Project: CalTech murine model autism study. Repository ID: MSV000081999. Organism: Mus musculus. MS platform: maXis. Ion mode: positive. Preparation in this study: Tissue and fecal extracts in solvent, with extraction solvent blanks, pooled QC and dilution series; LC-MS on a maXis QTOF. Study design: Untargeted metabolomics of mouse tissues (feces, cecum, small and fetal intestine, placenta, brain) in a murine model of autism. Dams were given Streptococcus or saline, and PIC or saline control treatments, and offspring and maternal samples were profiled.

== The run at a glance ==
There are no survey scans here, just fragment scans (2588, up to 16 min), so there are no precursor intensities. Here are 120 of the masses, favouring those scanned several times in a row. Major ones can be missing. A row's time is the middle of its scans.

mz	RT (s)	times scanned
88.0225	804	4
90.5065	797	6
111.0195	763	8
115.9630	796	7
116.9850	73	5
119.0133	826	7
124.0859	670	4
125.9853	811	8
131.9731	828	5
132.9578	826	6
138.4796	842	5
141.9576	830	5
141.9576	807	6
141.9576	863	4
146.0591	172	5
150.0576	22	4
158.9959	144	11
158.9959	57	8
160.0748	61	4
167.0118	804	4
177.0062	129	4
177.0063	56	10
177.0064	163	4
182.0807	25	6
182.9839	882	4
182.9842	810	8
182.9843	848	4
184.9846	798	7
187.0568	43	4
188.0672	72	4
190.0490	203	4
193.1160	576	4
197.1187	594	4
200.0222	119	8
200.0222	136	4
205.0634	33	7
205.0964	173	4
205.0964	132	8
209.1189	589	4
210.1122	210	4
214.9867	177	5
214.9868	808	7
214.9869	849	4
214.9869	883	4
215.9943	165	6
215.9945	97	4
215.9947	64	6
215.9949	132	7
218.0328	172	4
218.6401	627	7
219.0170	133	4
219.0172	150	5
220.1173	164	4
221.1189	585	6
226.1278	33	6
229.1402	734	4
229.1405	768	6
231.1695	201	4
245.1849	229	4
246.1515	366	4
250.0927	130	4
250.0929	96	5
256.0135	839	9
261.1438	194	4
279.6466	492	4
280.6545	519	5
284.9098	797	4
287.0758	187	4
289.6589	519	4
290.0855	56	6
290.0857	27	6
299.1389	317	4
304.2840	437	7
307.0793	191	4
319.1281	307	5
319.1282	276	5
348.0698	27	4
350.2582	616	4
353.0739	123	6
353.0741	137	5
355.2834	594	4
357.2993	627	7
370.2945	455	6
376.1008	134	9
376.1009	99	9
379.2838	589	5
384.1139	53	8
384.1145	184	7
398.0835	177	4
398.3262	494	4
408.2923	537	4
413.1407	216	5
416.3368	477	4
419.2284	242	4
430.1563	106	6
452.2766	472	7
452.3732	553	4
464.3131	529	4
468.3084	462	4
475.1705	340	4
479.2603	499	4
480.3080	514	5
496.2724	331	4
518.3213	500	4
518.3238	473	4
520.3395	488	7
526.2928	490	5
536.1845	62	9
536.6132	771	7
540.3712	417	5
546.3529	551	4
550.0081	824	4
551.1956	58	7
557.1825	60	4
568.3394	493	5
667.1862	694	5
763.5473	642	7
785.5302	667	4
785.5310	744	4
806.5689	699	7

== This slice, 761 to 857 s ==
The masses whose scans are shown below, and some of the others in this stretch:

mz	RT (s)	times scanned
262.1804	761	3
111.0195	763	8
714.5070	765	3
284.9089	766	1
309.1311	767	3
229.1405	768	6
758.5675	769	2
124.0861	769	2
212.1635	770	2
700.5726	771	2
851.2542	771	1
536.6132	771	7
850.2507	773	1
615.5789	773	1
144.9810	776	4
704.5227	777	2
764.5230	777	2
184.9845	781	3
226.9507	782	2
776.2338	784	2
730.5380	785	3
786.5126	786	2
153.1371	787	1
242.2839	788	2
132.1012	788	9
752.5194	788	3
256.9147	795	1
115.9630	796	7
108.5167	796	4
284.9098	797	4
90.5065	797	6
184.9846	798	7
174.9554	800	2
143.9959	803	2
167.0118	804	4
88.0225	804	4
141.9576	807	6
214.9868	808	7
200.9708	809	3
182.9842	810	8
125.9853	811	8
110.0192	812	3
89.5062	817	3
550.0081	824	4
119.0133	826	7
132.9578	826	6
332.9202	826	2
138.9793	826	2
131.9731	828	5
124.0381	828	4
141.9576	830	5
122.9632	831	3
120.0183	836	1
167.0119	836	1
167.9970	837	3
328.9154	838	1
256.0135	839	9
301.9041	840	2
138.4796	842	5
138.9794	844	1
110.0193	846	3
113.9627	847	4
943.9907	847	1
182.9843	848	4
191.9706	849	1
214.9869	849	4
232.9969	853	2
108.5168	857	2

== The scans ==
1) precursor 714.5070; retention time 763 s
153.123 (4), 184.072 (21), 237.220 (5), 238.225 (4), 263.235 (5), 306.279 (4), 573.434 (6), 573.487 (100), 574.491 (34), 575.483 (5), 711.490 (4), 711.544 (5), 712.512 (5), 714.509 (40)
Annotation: Ion formula C39H73NO8P+; adduct and structure open. Class: Glycerophospholipids.

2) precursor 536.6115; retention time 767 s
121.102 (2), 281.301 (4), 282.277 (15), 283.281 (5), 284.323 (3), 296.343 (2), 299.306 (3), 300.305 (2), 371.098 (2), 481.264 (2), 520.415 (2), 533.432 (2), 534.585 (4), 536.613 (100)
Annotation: Tentative composition C37H78N+.

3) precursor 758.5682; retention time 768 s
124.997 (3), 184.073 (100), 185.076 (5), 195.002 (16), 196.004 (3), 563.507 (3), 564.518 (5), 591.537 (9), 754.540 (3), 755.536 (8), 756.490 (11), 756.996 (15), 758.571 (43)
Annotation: Level 3: PC 34:2 | C42H80NO8P | [M+H]+.

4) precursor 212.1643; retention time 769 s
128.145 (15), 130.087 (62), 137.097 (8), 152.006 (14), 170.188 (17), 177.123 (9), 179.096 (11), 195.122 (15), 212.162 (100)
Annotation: Ion formula C12H22NO2+; adduct and structure open. This scan alone may not settle the call.

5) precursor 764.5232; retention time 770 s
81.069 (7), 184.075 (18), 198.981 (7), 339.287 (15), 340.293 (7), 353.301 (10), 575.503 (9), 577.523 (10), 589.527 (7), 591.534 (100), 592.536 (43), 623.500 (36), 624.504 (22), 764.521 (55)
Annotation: Ion formula C43H75NO8P+; adduct and structure open. Class: Glycerophospholipids. This scan alone may not settle the call.

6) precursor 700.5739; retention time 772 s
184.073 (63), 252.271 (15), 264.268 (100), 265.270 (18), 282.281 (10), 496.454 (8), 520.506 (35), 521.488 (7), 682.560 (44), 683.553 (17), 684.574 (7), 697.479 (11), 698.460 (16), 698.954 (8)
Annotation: Lipid: HexCer 18:1;O2/16:0 (C40H77NO8, [M+H]+). Double-bond positions are not determined.

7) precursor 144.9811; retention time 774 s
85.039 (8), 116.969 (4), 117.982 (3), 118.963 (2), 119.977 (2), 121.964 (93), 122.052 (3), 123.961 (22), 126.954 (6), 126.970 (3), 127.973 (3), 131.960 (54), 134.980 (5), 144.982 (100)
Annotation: Reads as inorganic or metal-containing ion.

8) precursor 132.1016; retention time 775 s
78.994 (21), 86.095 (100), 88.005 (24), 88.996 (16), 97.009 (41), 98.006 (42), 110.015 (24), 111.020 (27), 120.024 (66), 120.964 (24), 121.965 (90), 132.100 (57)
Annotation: Ion formula C6H14NO2+; adduct and structure open. Some main peaks are unassigned, so the spectrum may be mixed.

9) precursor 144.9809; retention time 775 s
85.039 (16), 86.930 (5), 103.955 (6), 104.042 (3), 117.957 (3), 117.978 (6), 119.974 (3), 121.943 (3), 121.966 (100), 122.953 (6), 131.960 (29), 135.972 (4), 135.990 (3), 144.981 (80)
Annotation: Reads as inorganic or metal-containing ion.

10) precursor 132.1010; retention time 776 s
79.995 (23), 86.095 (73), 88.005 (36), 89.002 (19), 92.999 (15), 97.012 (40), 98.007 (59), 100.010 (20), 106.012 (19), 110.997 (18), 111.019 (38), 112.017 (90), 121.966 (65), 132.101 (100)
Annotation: Ion formula C6H14NO2+; adduct and structure open. This scan alone may not settle the call. Some main peaks are unassigned, so the spectrum may be mixed.

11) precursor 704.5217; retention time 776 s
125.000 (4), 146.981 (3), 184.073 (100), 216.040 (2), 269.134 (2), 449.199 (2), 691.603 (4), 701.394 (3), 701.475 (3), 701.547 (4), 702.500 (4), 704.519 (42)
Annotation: [M+H]+ of PC 30:1, C38H74NO8P.

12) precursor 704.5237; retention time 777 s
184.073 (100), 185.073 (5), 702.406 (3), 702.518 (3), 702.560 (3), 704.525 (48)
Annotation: Lipid: PC 30:1 (C38H74NO8P, [M+H]+).

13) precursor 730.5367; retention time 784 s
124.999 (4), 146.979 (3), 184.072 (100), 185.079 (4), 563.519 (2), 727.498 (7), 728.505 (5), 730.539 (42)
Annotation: Ion C40H77NO8P+, likely [M+H]+ of C40H76NO8P; structure open. Class: Glycerophospholipids.

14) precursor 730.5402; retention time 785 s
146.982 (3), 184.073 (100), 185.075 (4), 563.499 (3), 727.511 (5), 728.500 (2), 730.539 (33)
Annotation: Ion C40H77NO8P+, likely [M+H]+ of C40H76NO8P; structure open. Class: Glycerophospholipids.

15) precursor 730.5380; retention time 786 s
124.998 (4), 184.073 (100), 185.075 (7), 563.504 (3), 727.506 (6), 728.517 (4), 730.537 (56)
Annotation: Level 3: PC 32:2 | C40H76NO8P | [M+H]+.

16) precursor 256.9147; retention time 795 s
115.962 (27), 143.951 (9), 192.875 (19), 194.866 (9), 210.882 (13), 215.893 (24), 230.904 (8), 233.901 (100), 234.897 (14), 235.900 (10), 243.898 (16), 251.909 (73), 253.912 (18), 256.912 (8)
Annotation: Reads as inorganic or metal-containing ion.

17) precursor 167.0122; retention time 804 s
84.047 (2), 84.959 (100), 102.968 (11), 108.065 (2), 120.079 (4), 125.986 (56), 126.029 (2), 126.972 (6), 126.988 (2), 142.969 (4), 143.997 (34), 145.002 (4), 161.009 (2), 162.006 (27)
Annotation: Reads as inorganic or metal-containing ion.

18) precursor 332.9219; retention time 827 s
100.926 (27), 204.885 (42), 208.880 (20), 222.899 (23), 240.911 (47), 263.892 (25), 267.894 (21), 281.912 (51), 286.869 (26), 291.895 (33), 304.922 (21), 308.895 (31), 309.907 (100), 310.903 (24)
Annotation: Reads as inorganic or metal-containing ion.

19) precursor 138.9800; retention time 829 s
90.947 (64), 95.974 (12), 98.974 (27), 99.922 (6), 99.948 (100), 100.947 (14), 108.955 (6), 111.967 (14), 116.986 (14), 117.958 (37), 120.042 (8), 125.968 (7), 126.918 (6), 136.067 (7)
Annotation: Reads as inorganic or metal-containing ion.

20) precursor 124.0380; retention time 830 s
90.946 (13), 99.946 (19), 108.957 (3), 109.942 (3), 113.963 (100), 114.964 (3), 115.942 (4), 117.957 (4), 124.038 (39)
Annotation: Reads as inorganic or metal-containing ion.

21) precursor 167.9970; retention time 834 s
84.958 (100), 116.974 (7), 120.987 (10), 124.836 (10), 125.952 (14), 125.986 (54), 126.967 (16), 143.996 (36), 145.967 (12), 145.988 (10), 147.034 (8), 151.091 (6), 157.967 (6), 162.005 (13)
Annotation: Reads as inorganic or metal-containing ion.

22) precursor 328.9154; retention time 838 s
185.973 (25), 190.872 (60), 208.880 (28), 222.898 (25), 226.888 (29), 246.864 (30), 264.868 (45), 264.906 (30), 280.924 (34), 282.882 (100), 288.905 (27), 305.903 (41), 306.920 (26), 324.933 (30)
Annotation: Reads as inorganic or metal-containing ion.

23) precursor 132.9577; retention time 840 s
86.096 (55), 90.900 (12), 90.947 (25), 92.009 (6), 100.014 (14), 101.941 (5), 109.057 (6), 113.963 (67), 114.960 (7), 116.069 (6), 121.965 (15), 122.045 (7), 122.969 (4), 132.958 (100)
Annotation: Probably not a sample metabolite as such: iron adduct ion, FeC2H5O3+.

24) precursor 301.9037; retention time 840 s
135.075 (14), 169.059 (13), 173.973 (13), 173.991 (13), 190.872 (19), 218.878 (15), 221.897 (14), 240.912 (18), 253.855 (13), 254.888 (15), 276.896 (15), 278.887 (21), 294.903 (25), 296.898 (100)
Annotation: Reads as inorganic or metal-containing ion.

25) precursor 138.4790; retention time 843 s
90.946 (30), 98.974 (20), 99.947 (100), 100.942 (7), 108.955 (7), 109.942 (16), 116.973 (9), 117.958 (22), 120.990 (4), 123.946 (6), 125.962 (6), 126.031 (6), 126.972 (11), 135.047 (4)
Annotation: Reads as inorganic or metal-containing ion.

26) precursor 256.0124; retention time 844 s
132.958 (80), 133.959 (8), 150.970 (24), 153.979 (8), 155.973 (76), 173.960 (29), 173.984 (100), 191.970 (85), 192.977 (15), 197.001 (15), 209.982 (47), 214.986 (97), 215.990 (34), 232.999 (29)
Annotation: Reads as inorganic or metal-containing ion.

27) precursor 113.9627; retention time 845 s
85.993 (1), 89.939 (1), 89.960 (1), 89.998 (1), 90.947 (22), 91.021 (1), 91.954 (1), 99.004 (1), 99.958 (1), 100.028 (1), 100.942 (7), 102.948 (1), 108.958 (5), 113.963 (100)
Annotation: Reads as inorganic or metal-containing ion.

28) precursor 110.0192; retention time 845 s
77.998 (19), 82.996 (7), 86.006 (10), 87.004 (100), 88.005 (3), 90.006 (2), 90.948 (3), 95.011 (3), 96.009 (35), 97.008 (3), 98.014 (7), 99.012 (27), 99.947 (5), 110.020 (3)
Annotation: Reads as inorganic or metal-containing ion. This scan alone may not settle the call.

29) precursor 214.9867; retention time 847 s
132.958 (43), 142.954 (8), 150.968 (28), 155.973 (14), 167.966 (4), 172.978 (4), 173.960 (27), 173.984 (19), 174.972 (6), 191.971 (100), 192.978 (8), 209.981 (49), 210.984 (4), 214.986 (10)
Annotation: Reads as inorganic or metal-containing ion.

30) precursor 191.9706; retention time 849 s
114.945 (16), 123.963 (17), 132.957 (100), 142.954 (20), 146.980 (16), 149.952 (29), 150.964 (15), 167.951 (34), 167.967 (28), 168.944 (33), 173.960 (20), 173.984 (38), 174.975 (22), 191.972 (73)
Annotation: Reads as inorganic or metal-containing ion.

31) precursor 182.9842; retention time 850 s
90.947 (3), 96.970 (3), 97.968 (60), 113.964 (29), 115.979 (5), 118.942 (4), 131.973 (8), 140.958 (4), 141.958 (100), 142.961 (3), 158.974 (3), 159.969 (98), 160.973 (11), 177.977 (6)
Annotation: Reads as inorganic or metal-containing ion.

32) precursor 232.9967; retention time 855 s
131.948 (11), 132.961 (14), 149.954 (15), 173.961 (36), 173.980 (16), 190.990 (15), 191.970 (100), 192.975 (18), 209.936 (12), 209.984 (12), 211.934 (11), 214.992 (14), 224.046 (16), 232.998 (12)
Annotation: Reads as inorganic or metal-containing ion.

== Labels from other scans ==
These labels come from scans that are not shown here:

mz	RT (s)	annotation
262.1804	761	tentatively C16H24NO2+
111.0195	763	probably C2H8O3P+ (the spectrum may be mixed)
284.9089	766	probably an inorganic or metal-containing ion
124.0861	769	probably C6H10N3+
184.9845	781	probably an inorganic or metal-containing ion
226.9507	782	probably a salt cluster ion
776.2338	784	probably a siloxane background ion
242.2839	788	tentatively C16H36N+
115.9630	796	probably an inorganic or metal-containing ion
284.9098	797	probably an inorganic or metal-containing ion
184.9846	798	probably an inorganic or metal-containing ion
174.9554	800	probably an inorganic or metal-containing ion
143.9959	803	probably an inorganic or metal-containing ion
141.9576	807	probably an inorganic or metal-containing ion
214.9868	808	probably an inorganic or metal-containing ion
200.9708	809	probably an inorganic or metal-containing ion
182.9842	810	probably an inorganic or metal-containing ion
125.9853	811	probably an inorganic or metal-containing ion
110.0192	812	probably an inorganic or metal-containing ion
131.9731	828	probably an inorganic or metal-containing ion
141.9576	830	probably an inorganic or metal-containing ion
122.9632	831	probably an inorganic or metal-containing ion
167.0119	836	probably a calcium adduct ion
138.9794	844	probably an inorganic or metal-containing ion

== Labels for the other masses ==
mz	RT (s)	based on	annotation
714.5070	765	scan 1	C39H73NO8P+
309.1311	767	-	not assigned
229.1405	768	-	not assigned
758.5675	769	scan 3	PC 34:2, C42H80NO8P [M+H]+
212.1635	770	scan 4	probably C12H22NO2+
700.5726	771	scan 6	HexCer 18:1;O2/16:0, C40H77NO8 [M+H]+
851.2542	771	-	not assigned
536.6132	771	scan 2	tentatively C37H78N+
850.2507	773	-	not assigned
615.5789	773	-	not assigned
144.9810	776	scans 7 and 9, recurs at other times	probably an inorganic or metal-containing ion (perhaps background, or a peak's tail)
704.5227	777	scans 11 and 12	PC 30:1, C38H74NO8P [M+H]+
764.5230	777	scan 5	probably C43H75NO8P+
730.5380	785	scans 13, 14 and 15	PC 32:2, C40H76NO8P [M+H]+
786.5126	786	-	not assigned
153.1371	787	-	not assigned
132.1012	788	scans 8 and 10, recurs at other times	probably C6H14NO2+ (the spectrum may be mixed) (perhaps background, or a peak's tail)
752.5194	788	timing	probably [M+Na]+ of the molecule that gives 730.5380 (PC 32:2)
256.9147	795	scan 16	probably an inorganic or metal-containing ion
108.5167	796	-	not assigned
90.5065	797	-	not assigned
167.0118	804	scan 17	probably an inorganic or metal-containing ion
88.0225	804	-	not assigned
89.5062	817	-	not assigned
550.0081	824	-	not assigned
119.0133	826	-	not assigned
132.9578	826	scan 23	probably an iron adduct ion
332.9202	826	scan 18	probably an inorganic or metal-containing ion
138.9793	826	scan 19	probably an inorganic or metal-containing ion
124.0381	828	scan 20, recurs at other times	probably an inorganic or metal-containing ion (perhaps background, or a peak's tail)
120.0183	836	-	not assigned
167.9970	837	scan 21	probably an inorganic or metal-containing ion
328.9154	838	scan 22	probably an inorganic or metal-containing ion
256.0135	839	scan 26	probably an inorganic or metal-containing ion
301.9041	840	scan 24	probably an inorganic or metal-containing ion
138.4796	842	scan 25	probably an inorganic or metal-containing ion
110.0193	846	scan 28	probably an inorganic or metal-containing ion
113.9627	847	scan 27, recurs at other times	probably an inorganic or metal-containing ion (perhaps background, or a peak's tail)
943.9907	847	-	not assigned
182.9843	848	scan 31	probably an inorganic or metal-containing ion
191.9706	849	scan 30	probably an inorganic or metal-containing ion
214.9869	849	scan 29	probably an inorganic or metal-containing ion
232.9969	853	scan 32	probably an inorganic or metal-containing ion
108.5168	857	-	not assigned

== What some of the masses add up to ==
- At 785 s, 2 masses probably come from one molecule, PC 32:2 (C40H76NO8P): 730.5380 [M+H]+ and 752.5194 [M+Na]+.